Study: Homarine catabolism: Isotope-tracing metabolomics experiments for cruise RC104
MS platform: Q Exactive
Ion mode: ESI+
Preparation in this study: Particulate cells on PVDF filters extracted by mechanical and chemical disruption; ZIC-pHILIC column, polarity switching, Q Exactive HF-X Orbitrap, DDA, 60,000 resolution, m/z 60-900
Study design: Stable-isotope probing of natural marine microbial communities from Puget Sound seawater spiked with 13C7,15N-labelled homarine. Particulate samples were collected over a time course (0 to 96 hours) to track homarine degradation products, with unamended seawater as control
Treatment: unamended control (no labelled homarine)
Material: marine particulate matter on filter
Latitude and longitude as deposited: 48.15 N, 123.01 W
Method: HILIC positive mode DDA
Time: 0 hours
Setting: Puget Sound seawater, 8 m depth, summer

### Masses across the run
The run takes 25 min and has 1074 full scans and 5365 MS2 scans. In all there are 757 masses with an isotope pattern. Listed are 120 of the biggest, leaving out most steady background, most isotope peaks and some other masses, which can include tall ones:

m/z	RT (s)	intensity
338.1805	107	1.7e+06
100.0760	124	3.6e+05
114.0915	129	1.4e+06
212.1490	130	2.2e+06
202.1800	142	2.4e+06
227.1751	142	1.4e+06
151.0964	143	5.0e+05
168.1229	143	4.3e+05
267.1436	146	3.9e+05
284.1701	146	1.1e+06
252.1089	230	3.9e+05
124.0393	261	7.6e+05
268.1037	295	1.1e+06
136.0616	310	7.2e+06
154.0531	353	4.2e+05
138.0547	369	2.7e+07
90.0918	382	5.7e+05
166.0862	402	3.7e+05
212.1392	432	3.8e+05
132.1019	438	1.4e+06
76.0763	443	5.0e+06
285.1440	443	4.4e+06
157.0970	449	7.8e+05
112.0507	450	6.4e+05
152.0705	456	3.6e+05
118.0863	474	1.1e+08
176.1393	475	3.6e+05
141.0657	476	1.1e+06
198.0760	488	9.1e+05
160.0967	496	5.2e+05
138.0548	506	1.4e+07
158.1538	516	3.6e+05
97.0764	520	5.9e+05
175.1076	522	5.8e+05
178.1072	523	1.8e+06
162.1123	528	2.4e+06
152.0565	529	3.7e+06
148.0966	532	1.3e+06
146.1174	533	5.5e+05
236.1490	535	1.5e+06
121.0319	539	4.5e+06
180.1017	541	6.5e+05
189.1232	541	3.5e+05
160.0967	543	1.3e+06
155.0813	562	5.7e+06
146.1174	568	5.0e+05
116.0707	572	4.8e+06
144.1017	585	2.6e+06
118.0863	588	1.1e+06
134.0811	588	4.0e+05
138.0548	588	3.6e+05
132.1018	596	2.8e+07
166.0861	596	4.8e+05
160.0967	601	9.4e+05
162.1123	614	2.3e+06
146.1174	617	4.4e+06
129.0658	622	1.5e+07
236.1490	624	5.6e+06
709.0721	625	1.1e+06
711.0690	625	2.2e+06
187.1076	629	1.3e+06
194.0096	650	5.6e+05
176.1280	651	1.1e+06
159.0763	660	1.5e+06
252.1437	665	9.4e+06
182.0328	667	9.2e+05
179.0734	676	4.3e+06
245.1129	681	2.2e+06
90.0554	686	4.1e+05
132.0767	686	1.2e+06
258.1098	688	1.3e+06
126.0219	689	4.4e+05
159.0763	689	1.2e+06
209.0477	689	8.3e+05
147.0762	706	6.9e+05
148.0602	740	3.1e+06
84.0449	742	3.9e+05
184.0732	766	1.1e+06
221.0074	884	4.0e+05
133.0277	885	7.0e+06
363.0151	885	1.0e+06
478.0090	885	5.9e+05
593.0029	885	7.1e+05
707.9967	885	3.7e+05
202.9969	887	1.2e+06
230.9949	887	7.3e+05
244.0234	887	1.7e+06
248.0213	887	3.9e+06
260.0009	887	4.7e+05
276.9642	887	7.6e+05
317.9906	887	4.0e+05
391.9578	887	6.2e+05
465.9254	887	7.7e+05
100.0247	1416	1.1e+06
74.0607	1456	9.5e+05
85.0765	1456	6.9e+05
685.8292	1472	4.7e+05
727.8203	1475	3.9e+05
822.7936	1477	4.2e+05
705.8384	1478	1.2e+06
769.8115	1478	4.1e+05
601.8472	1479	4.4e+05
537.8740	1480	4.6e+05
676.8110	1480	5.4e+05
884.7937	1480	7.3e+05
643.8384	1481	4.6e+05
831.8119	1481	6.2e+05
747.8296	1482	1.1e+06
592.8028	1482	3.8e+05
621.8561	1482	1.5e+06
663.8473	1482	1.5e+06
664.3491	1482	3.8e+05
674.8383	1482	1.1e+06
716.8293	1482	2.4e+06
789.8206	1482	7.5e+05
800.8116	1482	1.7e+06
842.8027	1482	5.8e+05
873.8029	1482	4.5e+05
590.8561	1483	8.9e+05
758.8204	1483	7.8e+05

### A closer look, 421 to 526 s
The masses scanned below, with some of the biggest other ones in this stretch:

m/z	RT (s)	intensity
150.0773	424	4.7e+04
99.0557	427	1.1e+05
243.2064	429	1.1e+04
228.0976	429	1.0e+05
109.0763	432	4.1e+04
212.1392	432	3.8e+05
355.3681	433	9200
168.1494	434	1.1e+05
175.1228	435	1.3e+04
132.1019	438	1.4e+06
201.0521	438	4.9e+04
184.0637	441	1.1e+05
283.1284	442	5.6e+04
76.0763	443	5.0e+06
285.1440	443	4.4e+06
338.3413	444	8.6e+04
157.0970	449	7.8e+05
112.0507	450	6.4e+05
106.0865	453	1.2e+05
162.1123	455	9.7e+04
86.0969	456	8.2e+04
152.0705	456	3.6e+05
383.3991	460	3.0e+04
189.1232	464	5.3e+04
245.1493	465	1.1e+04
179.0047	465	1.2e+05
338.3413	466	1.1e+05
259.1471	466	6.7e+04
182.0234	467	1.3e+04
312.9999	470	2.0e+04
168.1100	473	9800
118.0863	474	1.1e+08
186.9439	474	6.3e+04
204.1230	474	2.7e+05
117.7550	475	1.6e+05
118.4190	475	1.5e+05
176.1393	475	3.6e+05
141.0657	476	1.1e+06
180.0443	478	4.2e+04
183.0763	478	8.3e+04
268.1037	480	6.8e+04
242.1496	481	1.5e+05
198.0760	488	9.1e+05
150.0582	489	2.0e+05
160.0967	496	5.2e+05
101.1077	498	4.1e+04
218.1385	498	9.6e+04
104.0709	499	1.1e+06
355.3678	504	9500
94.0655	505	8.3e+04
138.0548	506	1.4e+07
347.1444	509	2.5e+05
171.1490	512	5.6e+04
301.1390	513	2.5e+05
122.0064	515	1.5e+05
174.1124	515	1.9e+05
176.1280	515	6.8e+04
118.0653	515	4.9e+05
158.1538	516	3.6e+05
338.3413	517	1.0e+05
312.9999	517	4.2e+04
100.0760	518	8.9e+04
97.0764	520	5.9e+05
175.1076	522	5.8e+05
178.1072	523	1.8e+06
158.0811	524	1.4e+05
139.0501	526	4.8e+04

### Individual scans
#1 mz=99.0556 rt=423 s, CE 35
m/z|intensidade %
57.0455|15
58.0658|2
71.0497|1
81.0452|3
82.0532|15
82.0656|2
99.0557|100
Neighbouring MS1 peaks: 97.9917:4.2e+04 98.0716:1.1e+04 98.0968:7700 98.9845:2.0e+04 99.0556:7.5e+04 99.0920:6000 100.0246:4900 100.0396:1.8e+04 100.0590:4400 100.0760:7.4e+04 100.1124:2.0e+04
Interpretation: Ion formula probably C4H7N2O+. Estimated probability 0.78.
Peak assignments:
  57.0455 C2H5N2+
  81.0452 C4H5N2+
  99.0557 precursor

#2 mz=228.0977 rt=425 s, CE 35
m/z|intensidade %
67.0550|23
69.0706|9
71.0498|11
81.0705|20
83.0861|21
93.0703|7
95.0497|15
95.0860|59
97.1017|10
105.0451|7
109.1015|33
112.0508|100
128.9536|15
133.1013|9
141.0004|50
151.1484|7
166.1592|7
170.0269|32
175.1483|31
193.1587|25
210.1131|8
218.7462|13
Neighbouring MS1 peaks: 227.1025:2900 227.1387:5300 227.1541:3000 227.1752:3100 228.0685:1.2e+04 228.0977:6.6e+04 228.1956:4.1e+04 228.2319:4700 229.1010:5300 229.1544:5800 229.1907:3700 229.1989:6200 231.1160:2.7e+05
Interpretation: Tentatively Deoxycytidine, N=c1ccn(C2CC(O)C(CO)O2)c(O)n1 or a related isomer (C9H13N3O4, [M+H]+). Estimated probability 0.59. The spectrum may be mixed.
Candidates for C9H13N3O4 [M+H]+, with the chance of each:
  Deoxycytidine, N=c1ccn(C2CC(O)C(CO)O2)c(O)n1, p=35%
  CC1OC(n2ccc(N)nc2=O)C(O)C1O, p=4%
  Pentopyranine-C, N=c1ccn(C2OCC(O)CC2O)c(O)n1, p=3%
  other, p=58%
Peak assignments:
  67.0550 C5H7+
  69.0706 C5H9+
  71.0498 C4H7O+
  81.0705 C6H9+
  83.0861 C6H11+
  93.0703 C7H9+
  95.0497 C6H7O+
  95.0860 C7H11+
  97.1017 C7H13+
  105.0451 C6H5N2+
  109.1015 C8H13+
  112.0508 C4H6N3O+

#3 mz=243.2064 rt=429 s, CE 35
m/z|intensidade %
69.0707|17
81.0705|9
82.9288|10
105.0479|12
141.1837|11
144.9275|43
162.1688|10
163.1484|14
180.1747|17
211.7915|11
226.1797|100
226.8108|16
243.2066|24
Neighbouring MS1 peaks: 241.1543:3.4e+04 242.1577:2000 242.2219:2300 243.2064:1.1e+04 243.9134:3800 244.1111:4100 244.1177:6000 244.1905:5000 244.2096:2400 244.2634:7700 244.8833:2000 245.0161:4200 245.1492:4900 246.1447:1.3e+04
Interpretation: Ion formula probably C13H27N2O2+. A better scan would help confirm this.

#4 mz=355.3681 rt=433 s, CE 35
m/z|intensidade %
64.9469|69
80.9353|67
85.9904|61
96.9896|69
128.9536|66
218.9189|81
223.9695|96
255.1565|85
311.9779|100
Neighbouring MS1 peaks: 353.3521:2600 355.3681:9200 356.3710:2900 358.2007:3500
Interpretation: The ion is C22H47N2O+. Another ion of the same compound would help confirm this. Some main peaks are unassigned, so the spectrum may be mixed.

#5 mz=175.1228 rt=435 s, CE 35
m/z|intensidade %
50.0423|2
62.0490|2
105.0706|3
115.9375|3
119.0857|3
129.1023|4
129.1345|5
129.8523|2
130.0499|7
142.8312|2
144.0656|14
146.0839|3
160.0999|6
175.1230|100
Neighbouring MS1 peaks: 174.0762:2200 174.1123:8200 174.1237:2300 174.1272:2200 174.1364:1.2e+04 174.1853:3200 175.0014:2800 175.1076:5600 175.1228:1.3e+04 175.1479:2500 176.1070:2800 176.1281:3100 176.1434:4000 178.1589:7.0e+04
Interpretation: Ion formula probably C11H15N2+. A better scan would help confirm this.

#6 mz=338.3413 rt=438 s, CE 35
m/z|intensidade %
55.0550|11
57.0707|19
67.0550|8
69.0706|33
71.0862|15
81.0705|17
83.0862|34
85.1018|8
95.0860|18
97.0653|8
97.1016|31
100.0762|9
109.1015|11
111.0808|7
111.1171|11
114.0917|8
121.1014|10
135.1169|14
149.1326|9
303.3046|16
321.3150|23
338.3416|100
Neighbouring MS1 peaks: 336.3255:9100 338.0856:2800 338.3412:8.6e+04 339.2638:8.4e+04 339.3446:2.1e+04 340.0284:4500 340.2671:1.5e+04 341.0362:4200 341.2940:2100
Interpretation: Ion C22H44NO+, likely [M+H]+ of C22H43NO; structure open. Estimated probability 0.94. Class: Fatty Acyls.
Peak assignments:
  55.0550 C4H7+
  57.0707 C4H9+
  67.0550 C5H7+
  69.0706 C5H9+
  71.0862 C5H11+
  81.0705 C6H9+
  83.0862 C6H11+
  85.1018 C6H13+
  95.0860 C7H11+
  97.0653 C6H9O+
  97.1016 C7H13+
  100.0762 C5H10NO+
  109.1015 C8H13+
  111.0808 C7H11O+
  111.1171 C8H15+
  114.0917 C6H12NO+
  121.1014 C9H13+
  135.1169 C10H15+
  149.1326 C11H17+
  303.3046 C22H39+
  321.3150 C22H41O+
  338.3416 precursor

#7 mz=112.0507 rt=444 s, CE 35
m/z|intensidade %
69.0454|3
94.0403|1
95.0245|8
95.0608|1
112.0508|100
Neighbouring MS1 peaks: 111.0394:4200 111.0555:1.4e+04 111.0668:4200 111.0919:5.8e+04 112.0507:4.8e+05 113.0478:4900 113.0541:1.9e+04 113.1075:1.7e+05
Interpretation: [M+H]+ of C4H5N3O, probably Cytosine, N=c1ccnc(O)[nH]1. Estimated probability 0.71.
Candidates for C4H5N3O [M+H]+, with the chance of each:
  Cytosine, N=c1ccnc(O)[nH]1, p=71%
  other, p=29%
Peak assignments:
  69.0454 C3H5N2+
  94.0403 C4H4N3+
  95.0245 C4H3N2O+
  112.0508 precursor

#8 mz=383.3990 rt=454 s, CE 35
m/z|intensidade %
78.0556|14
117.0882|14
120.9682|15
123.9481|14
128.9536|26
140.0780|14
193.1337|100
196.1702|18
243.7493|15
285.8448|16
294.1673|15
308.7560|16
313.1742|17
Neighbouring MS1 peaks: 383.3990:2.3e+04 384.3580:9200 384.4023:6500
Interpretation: By mass alone: 78.0556 C2H8NO2+. Ranked ion formulas (unconfirmed): C24H51N2O+, score 0.14. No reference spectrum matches.

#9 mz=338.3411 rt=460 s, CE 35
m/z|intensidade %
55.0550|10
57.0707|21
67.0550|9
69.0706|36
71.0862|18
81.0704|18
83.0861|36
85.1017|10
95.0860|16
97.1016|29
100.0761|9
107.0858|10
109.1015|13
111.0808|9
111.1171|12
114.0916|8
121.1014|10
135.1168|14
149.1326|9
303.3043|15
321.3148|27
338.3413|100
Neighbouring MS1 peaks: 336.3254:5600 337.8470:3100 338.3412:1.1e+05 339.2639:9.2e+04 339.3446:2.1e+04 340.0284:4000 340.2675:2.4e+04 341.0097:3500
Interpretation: Ion C22H44NO+, likely [M+H]+ of C22H43NO; structure open. Estimated probability 0.94. Class: Fatty Acyls.
Peak assignments:
  55.0550 C4H7+
  57.0707 C4H9+
  67.0550 C5H7+
  69.0706 C5H9+
  71.0862 C5H11+
  81.0704 C6H9+
  83.0861 C6H11+
  85.1017 C6H13+
  95.0860 C7H11+
  97.1016 C7H13+
  100.0761 C5H10NO+
  107.0858 C8H11+
  109.1015 C8H13+
  111.0808 C7H11O+
  111.1171 C8H15+
  114.0916 C6H12NO+
  121.1014 C9H13+
  135.1168 C10H15+
  149.1326 C11H17+
  338.3413 precursor

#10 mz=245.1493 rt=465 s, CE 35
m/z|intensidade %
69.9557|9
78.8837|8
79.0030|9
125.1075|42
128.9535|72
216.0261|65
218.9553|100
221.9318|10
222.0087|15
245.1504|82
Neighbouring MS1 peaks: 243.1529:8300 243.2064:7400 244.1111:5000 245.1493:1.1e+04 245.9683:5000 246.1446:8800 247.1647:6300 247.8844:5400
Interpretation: The ion is C11H21N2O4+. Another ion of the same compound would help confirm this. Some main peaks are unassigned, so the spectrum may be mixed.

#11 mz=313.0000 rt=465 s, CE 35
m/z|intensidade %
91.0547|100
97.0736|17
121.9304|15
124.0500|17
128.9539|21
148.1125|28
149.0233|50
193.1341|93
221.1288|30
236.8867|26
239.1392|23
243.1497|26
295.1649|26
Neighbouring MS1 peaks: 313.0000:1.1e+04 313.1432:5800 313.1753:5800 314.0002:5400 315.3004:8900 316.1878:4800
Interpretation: By mass alone: 149.0233 C8H5O3+, 91.0547 C7H7+. No confident formula. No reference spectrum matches. The spectrum may be mixed.

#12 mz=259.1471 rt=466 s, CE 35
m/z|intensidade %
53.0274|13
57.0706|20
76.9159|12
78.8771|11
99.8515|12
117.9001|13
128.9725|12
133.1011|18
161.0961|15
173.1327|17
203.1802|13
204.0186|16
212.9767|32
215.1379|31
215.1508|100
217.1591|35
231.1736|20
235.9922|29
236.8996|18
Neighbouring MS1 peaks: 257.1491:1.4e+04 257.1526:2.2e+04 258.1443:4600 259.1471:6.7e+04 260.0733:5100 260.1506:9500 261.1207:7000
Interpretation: By mass alone: 133.1011 C10H13+. No confident formula. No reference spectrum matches.

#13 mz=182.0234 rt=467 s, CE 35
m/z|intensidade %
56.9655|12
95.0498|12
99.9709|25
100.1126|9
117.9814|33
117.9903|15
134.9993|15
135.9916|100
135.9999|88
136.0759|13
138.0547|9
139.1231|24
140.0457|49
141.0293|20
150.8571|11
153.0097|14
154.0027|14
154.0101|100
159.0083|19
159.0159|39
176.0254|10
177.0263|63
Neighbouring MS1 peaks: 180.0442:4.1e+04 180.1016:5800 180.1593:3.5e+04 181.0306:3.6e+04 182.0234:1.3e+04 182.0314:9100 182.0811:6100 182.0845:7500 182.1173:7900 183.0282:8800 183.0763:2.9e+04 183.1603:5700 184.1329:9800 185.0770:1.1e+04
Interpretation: No confident formula. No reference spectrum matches. The spectrum may be mixed.

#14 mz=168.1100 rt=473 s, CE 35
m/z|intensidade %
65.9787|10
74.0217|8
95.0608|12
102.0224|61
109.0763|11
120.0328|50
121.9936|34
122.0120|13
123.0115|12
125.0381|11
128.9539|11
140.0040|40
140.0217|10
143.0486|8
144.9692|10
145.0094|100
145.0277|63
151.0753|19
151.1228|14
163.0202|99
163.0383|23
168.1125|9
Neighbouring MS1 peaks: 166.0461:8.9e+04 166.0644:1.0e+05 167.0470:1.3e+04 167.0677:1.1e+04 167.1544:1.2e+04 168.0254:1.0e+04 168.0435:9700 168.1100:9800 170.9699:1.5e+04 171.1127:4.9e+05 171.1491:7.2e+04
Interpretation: No confident formula. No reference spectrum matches. The spectrum may be mixed.

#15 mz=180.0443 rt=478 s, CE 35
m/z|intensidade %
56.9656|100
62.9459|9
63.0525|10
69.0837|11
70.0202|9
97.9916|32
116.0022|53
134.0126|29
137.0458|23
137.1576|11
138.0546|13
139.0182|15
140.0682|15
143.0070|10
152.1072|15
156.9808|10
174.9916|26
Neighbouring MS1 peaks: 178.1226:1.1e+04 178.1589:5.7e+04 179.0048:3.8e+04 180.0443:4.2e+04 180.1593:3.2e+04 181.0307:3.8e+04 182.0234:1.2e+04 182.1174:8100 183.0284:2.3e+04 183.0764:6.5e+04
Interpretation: No confident formula. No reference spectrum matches.

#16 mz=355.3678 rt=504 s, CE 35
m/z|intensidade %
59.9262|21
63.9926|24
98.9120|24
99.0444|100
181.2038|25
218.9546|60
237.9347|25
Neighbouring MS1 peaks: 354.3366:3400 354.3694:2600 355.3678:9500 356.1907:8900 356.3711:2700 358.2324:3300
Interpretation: The ion is C22H47N2O+. Another ion of the same compound would help confirm this. Some main peaks are unassigned, so the spectrum may be mixed.

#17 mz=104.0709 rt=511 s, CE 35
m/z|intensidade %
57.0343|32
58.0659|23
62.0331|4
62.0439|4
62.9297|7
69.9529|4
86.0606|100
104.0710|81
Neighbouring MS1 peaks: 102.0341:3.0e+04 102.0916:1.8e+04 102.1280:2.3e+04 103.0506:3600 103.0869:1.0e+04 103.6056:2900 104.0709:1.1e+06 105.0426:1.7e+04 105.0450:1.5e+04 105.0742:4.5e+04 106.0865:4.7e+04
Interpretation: [M+H]+ of C4H9NO2, probably 3-aminoisobutanoic acid, CC(CN)C(=O)O. Estimated probability 0.80.
Candidates for C4H9NO2 [M+H]+, with the chance of each:
  3-aminoisobutanoic acid, CC(CN)C(=O)O, p=80%
  other, p=20%
Peak assignments:
  57.0343 C3H5O+
  58.0659 C3H8N+
  86.0606 C4H8NO+
  104.0710 precursor

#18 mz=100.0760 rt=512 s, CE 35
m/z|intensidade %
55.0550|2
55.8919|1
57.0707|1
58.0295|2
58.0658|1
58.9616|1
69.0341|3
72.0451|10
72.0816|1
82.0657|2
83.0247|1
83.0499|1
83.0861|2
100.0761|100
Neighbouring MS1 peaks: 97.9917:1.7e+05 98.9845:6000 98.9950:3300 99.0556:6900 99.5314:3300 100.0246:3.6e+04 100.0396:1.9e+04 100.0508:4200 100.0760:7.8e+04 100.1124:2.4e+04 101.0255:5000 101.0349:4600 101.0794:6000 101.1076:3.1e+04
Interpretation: Ion C5H10NO+, likely [M+H]+ of C5H9NO; structure open. Estimated probability 0.88. The spectrum may be mixed.
Candidates for C5H9NO [M+H]+, with the chance of each:
  Butyl isocyanate, CCCCN=C=O, p=17%
  4-ethylazetidin-2-one, CCC1CC(=O)N1, p=7%
  other, p=76%
Peak assignments:
  55.0550 C4H7+
  57.0707 C4H9+
  58.0295 C2H4NO+
  58.0658 C3H8N+
  69.0341 C4H5O+
  72.0451 C3H6NO+
  72.0816 C4H10N+
  82.0657 C5H8N+
  83.0499 C5H7O+
  100.0761 precursor

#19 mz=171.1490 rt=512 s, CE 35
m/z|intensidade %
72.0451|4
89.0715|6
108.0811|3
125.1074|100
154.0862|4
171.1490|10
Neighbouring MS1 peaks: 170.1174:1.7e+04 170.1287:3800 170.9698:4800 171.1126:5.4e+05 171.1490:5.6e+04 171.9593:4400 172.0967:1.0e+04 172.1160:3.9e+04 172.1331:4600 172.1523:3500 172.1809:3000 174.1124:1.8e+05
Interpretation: Ion C9H19N2O+, likely [M+H]+ of C9H18N2O; structure open. Estimated probability 0.82. The spectrum may be mixed.
Peak assignments:
  72.0451 C3H6NO+
  89.0715 C3H9N2O+
  125.1074 C7H13N2+
  171.1490 precursor

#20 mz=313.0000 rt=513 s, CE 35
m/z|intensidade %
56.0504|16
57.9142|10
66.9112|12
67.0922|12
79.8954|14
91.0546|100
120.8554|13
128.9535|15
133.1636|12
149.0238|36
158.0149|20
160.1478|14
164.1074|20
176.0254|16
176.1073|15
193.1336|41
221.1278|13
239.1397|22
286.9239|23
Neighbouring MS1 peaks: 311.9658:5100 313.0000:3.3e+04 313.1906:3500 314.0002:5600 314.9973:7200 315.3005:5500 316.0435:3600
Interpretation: By mass alone: 91.0546 C7H7+. No confident formula. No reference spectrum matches.

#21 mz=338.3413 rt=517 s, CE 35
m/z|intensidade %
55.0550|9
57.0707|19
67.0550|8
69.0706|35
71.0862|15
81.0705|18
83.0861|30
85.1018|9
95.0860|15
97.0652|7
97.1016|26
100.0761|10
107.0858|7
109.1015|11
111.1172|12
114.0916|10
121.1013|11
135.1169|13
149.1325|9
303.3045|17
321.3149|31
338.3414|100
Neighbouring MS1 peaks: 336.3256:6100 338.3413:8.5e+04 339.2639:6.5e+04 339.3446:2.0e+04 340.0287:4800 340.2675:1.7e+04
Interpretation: Likely the lipid FA 22:1 amide (C22H43NO, [M+H]+). Estimated probability 0.85.
Peak assignments:
  55.0550 C4H7+
  57.0707 C4H9+
  67.0550 C5H7+
  69.0706 C5H9+
  71.0862 C5H11+
  81.0705 C6H9+
  83.0861 C6H11+
  85.1018 C6H13+
  95.0860 C7H11+
  97.0652 C6H9O+
  97.1016 C7H13+
  100.0761 C5H10NO+
  107.0858 C8H11+
  109.1015 C8H13+
  111.1172 C8H15+
  114.0916 C6H12NO+
  121.1013 C9H13+
  135.1169 C10H15+
  149.1325 C11H17+
  303.3045 C22H39+
  338.3414 precursor

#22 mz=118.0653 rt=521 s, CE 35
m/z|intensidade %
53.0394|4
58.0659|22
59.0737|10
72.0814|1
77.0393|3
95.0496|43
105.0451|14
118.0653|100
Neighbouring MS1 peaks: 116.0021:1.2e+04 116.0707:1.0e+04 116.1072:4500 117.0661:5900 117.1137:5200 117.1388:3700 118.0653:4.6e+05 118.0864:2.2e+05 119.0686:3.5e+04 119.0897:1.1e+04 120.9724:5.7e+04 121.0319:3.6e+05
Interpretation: Ion formula probably C8H8N+.

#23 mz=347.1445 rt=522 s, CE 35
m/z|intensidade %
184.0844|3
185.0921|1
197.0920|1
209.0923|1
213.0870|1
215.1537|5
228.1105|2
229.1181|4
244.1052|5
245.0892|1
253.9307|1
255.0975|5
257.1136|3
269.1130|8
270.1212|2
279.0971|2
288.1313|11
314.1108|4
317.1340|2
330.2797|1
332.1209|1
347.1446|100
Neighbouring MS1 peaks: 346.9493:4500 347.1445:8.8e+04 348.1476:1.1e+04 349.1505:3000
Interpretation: Ion C14H23N2O8+, likely [M+H]+ of C14H22N2O8; structure open. Estimated probability 0.98. Class: Carboxylic acids and derivatives.
Candidates for C14H22N2O8 [M+H]+, with the chance of each:
  Porphyra-334, COC1=C(NC(C(=O)O)C(C)O)CC(O)(CO)CC1=NCC(=O)O, p=12%
  other, p=88%
Peak assignments:
  184.0844 C8H12N2O3+•
  185.0921 C8H13N2O3+
  197.0920 C9H13N2O3+
  209.0923 C10H13N2O3+
  213.0870 C9H13N2O4+
  228.1105 C10H16N2O4+•
  229.1181 C10H17N2O4+
  244.1052 C10H16N2O5+•
  245.0892 C10H15NO6+•
  255.0975 C11H15N2O5+
  257.1136 C11H17N2O5+
  269.1130 C12H17N2O5+
  270.1212 C12H18N2O5+•
  314.1108 C13H18N2O7+•
  347.1446 precursor

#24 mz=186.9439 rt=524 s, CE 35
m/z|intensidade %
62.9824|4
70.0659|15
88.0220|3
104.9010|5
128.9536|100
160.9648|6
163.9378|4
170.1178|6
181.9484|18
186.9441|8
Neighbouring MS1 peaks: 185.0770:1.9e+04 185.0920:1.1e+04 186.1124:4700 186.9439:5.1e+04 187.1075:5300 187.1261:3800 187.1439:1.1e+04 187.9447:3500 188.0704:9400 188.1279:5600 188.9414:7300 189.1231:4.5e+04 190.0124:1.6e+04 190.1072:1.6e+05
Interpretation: Likely inorganic or metal-containing ion. Estimated probability 0.80.

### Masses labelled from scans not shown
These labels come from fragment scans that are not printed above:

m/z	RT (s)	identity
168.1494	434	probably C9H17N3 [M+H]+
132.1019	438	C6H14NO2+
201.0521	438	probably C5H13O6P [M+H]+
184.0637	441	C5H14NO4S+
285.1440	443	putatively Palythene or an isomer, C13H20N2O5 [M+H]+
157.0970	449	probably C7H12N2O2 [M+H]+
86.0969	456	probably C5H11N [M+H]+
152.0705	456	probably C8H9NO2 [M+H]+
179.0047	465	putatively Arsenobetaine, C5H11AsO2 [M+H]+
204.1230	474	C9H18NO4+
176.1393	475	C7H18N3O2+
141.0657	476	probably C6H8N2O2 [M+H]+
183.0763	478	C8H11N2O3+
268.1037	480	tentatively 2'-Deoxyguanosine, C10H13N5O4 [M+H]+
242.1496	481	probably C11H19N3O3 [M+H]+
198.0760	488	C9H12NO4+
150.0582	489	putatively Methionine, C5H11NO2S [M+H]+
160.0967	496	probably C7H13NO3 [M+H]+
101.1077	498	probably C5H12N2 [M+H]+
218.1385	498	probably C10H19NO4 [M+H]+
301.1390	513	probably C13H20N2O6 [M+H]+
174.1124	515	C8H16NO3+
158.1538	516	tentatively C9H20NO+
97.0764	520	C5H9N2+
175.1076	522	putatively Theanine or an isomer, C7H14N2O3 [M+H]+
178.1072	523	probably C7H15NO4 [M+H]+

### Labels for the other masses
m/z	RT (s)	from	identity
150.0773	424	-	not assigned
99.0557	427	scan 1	tentatively C4H7N2O+
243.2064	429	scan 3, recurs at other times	tentatively C13H27N2O2+ (perhaps background, or a peak's tail)
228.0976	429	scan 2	tentatively Deoxycytidine or an isomer, C9H13N3O4 [M+H]+ (the spectrum may be mixed)
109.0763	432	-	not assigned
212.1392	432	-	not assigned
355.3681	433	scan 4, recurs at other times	probably C22H47N2O+ (the spectrum may be mixed) (perhaps background, or a peak's tail)
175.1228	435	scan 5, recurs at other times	tentatively C11H15N2+ (perhaps background, or a peak's tail)
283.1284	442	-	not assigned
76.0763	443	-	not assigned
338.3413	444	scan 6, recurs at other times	probably C22H43NO [M+H]+ (perhaps background, or a peak's tail)
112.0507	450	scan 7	likely Cytosine, C4H5N3O [M+H]+
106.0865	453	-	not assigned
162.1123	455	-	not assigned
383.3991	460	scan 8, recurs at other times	not assigned (perhaps background, or a peak's tail)
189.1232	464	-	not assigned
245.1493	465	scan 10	probably C11H21N2O4+ (the spectrum may be mixed)
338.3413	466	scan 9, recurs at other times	probably C22H43NO [M+H]+ (perhaps background, or a peak's tail)
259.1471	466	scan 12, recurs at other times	not assigned (perhaps background, or a peak's tail)
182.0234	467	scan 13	not assigned
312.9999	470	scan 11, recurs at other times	not assigned (perhaps background, or a peak's tail)
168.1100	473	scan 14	not assigned
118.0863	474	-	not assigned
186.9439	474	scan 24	probably an inorganic or metal-containing ion
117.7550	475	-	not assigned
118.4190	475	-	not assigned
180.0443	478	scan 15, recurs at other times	not assigned (perhaps background, or a peak's tail)
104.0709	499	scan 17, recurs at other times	likely 3-aminoisobutanoic acid, C4H9NO2 [M+H]+ (perhaps background, or a peak's tail)
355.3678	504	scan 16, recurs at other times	probably C22H47N2O+ (the spectrum may be mixed) (perhaps background, or a peak's tail)
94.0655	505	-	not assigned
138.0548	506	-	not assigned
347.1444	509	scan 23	probably C14H22N2O8 [M+H]+
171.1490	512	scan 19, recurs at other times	probably C9H18N2O [M+H]+ (the spectrum may be mixed) (perhaps background, or a peak's tail)
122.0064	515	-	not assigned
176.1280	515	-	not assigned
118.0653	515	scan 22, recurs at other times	tentatively C8H8N+ (perhaps background, or a peak's tail)
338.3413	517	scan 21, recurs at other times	likely FA 22:1 amide, C22H43NO [M+H]+, usually a lab contaminant (perhaps background, or a peak's tail)
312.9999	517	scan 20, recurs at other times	not assigned (perhaps background, or a peak's tail)
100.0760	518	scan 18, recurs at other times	probably C5H9NO [M+H]+ (the spectrum may be mixed) (perhaps background, or a peak's tail)
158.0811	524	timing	probably [M+H-NH3]+ of the molecule that gives 175.1076 (putatively Theanine or an isomer)
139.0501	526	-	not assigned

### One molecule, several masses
- At 522 s, 2 masses probably come from one molecule, putatively Theanine or an isomer (C7H14N2O3): 175.1076 [M+H]+ and 158.0811 [M+H-NH3]+.